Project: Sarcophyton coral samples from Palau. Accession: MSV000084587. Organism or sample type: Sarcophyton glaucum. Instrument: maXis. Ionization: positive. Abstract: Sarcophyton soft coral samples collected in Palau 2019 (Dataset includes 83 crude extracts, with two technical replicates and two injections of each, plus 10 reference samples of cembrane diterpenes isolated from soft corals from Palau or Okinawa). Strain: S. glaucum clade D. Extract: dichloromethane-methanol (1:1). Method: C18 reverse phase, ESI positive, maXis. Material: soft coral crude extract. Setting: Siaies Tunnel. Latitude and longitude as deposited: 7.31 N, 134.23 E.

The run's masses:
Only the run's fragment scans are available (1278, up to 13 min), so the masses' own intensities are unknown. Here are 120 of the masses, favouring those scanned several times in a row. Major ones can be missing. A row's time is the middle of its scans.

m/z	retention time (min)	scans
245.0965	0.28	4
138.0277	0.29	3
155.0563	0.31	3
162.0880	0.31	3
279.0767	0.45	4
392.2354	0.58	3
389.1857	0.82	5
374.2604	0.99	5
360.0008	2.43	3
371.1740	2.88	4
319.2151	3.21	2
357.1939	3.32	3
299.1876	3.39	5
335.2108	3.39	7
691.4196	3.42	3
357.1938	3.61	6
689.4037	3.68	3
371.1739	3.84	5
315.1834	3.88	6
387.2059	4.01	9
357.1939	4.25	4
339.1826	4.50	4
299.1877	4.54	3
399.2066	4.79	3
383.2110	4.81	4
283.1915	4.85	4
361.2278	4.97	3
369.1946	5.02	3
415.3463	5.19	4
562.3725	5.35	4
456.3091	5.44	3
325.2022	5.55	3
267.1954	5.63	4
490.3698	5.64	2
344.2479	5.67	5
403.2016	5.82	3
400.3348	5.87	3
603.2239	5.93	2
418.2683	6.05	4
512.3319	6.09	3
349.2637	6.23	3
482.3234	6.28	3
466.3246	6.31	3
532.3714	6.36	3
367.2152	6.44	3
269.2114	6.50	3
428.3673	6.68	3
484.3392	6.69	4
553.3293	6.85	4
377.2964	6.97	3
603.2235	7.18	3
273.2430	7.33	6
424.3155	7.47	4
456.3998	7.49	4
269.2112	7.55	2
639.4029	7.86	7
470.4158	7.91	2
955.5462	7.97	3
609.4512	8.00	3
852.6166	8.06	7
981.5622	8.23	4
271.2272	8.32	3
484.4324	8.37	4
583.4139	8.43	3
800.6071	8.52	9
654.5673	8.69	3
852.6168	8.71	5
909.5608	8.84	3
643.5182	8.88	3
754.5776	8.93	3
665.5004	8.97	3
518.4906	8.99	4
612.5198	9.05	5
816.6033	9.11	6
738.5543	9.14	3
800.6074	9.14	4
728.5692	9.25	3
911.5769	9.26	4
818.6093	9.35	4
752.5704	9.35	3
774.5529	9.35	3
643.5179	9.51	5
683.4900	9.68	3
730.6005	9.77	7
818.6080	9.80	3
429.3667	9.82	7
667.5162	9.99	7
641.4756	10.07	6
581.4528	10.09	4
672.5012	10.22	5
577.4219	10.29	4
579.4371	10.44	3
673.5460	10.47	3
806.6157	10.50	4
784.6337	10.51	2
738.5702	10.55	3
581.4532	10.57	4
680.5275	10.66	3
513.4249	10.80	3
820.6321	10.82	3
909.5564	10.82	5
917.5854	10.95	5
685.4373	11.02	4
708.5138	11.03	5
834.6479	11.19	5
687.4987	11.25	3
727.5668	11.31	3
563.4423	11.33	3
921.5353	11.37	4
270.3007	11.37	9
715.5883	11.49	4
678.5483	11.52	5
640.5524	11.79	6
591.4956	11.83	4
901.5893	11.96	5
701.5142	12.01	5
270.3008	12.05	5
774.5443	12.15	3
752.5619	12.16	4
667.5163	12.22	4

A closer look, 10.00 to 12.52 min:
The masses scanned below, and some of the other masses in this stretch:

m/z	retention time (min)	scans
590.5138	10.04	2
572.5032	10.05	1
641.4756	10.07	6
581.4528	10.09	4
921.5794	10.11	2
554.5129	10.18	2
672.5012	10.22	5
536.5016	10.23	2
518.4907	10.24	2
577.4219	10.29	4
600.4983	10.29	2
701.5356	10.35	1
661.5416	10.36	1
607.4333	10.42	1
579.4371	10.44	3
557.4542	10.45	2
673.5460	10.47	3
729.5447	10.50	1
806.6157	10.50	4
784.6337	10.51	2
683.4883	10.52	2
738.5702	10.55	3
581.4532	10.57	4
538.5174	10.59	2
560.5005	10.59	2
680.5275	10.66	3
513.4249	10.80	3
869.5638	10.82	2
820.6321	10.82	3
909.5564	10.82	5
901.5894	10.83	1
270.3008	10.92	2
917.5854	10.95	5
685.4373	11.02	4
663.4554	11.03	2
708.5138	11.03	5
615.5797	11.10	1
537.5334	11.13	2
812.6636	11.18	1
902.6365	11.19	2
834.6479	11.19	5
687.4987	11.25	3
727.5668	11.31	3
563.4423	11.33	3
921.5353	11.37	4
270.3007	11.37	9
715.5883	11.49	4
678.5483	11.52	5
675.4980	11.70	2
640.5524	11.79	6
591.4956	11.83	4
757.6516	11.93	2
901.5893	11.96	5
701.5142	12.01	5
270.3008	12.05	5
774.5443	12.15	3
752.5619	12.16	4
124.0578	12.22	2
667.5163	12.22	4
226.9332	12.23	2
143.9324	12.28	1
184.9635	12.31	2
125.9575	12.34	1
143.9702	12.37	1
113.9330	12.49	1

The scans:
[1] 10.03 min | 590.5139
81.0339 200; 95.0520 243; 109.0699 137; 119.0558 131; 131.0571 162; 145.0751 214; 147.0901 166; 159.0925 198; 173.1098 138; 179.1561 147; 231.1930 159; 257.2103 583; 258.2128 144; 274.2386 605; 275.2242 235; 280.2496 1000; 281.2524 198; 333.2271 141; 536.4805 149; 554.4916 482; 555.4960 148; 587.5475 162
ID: Precursor loses 2 H2O to 554.4916, 3 H2O to 536.4805. Fragments with one fitting formula: 81.0339 C5H5O+.

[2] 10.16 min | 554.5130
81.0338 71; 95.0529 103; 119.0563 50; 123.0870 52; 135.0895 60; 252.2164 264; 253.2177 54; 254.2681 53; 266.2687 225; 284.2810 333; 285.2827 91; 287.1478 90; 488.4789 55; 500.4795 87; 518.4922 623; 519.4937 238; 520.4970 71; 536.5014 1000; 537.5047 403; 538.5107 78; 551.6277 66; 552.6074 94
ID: Precursor loses H2O to 536.5014, 2 H2O to 518.4922. Fragments with one fitting formula: 81.0338 C5H5O+.

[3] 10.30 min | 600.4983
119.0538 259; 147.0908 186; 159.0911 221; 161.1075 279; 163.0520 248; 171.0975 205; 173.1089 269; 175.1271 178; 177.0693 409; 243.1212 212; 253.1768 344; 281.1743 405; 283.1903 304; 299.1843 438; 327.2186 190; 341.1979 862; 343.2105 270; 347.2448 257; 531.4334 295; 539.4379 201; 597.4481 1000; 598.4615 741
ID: Fragments with one fitting formula: 161.1075 C10H13N2+, 159.0911 C10H11N2+.

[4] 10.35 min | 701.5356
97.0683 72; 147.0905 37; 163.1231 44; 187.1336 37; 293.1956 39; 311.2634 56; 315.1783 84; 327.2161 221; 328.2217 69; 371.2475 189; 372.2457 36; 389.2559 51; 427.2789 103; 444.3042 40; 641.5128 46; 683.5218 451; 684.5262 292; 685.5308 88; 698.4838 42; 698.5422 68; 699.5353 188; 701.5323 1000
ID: Precursor loses C2H4O2 to 641.5128. Fragments with one fitting formula: 163.1231 C10H15N2+.

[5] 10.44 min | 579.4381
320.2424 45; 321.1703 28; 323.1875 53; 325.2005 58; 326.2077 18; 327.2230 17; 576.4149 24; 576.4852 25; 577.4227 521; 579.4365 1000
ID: Formula candidates: C33H59N2O6+, score 0.34.

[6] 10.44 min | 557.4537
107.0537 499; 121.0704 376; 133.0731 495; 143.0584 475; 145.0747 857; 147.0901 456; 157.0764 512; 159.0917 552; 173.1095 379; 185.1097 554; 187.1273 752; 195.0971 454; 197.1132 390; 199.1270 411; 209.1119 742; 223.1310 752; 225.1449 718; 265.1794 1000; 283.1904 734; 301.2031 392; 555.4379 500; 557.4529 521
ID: Fragments with one fitting formula: 159.0917 C10H11N2+, 157.0764 C10H9N2+.

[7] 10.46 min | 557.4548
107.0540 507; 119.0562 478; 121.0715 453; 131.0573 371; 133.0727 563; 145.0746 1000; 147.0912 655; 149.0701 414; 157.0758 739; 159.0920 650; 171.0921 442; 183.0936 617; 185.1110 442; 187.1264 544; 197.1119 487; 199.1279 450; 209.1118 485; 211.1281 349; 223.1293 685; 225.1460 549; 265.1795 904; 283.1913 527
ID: Fragments with one fitting formula: 171.0921 C11H11N2+, 159.0920 C10H11N2+, 157.0758 C10H9N2+, 147.0912 C9H11N2+.

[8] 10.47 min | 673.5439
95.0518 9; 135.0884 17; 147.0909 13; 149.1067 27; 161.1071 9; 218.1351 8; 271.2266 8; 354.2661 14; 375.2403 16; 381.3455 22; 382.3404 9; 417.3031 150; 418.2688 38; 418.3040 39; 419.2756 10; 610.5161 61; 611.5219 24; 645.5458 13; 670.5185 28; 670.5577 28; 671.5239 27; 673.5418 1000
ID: Tentative composition C42H73O6+. This scan alone may not settle the call.

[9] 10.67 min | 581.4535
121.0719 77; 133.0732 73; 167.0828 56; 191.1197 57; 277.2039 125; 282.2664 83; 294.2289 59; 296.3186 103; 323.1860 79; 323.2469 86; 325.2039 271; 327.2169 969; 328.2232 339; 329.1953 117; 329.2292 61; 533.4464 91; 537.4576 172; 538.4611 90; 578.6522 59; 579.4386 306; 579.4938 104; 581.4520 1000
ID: Formula candidates: C33H61N2O6+, score 0.49.

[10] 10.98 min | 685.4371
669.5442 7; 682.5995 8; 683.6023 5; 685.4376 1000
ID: Composition C42H63NaO4P+; not identified further. Another ion of the same compound would help confirm this.

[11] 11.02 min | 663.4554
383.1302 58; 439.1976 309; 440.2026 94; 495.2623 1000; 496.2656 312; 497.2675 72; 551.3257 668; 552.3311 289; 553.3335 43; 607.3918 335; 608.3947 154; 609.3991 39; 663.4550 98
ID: Composition C42H64O4P+; not identified further. This scan alone may not settle the call.

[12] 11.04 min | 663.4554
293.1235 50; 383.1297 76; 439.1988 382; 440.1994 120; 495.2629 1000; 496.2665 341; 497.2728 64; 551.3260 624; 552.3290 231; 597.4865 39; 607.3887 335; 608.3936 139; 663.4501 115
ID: Composition C42H64O4P+; not identified further. This scan alone may not settle the call.

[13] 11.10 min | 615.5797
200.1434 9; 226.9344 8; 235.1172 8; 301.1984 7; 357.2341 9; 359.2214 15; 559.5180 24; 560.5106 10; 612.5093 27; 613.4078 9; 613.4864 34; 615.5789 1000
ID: Likely inorganic or metal-containing ion. This scan alone may not settle the call.

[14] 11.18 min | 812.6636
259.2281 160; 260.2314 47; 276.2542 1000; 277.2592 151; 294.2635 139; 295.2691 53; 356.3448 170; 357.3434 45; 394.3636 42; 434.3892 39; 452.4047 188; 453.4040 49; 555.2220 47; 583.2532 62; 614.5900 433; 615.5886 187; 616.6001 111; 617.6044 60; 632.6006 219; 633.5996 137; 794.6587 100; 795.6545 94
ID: Probably HexCer 41:2;O3, C47H89NO9, as [M+H]+.

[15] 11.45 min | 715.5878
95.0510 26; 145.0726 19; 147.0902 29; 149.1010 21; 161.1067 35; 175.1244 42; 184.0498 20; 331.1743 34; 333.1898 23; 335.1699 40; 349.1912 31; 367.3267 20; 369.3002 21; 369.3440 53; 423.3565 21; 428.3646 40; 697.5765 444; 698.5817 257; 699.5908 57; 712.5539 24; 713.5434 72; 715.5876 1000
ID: Tentative composition C45H79O6+. This scan alone may not settle the call.
Peak assignments:
m/z 369.3002 C22H41O4+
m/z 697.5765 C45H77O5+ (H2O lost)
m/z 715.5876 precursor

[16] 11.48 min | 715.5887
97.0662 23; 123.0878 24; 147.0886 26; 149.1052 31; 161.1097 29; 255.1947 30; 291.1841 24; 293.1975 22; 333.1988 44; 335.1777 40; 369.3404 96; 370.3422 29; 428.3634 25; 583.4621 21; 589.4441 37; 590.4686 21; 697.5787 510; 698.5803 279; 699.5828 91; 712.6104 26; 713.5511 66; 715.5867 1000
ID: Tentative composition C45H79O6+. This scan alone may not settle the call.

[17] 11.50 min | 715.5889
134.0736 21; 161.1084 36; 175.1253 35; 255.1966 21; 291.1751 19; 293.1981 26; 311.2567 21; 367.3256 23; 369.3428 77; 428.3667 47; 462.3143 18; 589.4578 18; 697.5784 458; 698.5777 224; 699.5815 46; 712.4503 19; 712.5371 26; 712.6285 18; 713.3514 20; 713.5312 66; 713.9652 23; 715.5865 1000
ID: Tentative composition C45H79O6+. This scan alone may not settle the call.

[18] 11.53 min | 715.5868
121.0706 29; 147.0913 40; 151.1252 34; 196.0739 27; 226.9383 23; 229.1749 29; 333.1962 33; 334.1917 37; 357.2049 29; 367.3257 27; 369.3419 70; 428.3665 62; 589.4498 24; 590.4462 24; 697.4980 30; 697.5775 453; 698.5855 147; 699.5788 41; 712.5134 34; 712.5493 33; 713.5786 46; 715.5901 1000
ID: Tentative composition C45H79O6+. This scan alone may not settle the call.
Peak assignments:
m/z 357.2049 C22H29O4+
m/z 428.3665 C29H48O2+•
m/z 697.5775 C45H77O5+ (H2O lost)
m/z 698.5855 C45H78O5+•
m/z 715.5901 precursor

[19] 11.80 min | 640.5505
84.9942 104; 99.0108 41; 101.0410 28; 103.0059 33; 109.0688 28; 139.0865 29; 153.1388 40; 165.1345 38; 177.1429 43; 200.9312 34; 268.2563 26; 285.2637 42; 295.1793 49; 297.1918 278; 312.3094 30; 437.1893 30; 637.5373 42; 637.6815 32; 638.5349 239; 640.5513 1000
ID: Fragments with one fitting formula: 153.1388 C9H17N2+, 139.0865 C7H11N2O+.

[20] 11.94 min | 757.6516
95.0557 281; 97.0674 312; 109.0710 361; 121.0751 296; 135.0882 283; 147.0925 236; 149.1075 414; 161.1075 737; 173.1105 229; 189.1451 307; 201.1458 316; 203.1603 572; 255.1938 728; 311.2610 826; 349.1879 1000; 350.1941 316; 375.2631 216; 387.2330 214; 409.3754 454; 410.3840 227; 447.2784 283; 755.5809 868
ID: Fragments with one fitting formula: 161.1075 C10H13N2+, 149.1075 C9H13N2+.

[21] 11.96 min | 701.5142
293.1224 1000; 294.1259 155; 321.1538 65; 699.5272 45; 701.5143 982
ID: Formula candidates: C38H73N2O7S+, score 0.12.

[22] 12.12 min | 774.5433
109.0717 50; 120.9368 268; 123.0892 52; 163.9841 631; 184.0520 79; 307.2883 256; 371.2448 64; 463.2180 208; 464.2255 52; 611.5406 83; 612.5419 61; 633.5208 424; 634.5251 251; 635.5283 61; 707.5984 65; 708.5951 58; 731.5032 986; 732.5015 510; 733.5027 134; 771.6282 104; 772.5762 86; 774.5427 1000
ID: Composition C43H78NNaO7P+; not identified further. Another ion of the same compound would help confirm this.

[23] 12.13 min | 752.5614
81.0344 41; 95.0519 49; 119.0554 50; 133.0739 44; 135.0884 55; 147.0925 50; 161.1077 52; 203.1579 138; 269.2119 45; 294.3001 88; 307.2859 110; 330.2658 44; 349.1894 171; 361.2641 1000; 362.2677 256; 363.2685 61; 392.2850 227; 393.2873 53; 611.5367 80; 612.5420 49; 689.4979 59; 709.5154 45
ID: Composition C43H79NO7P+; not identified further. This scan alone may not settle the call.

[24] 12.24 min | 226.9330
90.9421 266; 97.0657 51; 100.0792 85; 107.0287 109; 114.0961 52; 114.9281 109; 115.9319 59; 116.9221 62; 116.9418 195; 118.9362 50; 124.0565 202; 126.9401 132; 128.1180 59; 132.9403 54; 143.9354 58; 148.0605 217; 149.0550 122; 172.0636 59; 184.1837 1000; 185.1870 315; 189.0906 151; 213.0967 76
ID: Likely inorganic or metal-containing ion. This scan alone may not settle the call.

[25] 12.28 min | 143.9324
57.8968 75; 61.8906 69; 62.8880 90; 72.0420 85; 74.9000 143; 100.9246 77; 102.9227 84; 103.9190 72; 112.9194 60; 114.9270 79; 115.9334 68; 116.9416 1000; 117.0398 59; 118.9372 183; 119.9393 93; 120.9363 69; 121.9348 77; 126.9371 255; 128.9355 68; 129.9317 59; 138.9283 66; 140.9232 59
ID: Likely inorganic or metal-containing ion.

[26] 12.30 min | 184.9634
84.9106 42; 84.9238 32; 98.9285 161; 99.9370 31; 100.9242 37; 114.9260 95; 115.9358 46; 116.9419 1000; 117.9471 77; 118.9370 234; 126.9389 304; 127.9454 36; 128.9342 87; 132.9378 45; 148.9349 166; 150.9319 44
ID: Likely inorganic or metal-containing ion.

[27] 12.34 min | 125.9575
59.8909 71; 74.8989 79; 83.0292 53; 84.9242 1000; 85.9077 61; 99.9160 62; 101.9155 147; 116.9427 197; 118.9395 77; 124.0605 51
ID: Likely inorganic or metal-containing ion.

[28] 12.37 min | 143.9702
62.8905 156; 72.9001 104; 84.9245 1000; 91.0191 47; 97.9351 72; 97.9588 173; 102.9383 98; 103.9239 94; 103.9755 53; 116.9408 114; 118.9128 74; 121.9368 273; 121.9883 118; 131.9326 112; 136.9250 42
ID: Likely inorganic or metal-containing ion.

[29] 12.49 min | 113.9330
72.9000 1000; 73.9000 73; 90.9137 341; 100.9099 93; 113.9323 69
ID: Likely inorganic or metal-containing ion.

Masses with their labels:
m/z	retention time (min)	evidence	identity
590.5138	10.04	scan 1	unlabelled
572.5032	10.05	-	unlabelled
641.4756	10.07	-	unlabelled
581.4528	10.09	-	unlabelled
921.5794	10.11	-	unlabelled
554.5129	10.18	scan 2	unlabelled
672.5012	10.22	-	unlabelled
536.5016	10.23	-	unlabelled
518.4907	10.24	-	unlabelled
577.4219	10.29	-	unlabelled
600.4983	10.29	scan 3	unlabelled
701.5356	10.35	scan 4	unlabelled
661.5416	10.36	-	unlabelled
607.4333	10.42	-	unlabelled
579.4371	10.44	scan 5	unlabelled
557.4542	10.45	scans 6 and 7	unlabelled
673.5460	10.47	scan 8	tentatively C42H73O6+
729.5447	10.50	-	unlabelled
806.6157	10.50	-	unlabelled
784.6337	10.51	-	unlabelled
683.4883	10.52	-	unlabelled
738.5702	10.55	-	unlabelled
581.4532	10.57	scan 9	unlabelled
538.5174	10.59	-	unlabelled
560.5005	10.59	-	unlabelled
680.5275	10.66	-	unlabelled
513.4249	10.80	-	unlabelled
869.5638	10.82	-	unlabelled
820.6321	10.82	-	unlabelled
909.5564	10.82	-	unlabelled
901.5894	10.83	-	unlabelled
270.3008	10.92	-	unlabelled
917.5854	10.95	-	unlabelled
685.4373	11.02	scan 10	probably C42H63NaO4P+
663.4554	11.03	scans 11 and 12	probably C42H64O4P+
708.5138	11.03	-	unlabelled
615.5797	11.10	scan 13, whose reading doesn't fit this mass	unlabelled
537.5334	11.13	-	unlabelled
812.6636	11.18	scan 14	likely HexCer 41:2;O3, C47H89NO9 [M+H]+
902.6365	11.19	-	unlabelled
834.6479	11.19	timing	probably [M+Na]+ of the molecule that gives 812.6636 (likely HexCer 41:2;O3)
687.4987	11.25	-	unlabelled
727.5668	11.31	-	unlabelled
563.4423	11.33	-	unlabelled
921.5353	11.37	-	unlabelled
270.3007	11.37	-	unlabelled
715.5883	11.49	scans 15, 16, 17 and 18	tentatively C45H79O6+
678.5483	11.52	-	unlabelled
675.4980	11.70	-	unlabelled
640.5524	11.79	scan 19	unlabelled
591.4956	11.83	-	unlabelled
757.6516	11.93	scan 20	unlabelled
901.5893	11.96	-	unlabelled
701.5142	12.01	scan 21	unlabelled
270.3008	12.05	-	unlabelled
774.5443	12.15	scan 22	probably C43H78NNaO7P+
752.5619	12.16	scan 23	probably C43H79NO7P+
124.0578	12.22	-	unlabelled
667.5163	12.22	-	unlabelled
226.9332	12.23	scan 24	probably an inorganic or metal-containing ion
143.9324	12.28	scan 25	probably an inorganic or metal-containing ion
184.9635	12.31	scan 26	probably an inorganic or metal-containing ion
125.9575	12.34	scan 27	probably an inorganic or metal-containing ion
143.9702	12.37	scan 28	probably an inorganic or metal-containing ion
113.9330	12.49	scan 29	probably an inorganic or metal-containing ion

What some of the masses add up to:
- At 11.18 min, 2 masses probably come from one molecule, likely HexCer 41:2;O3 (C47H89NO9): 812.6636 [M+H]+ and 834.6479 [M+Na]+.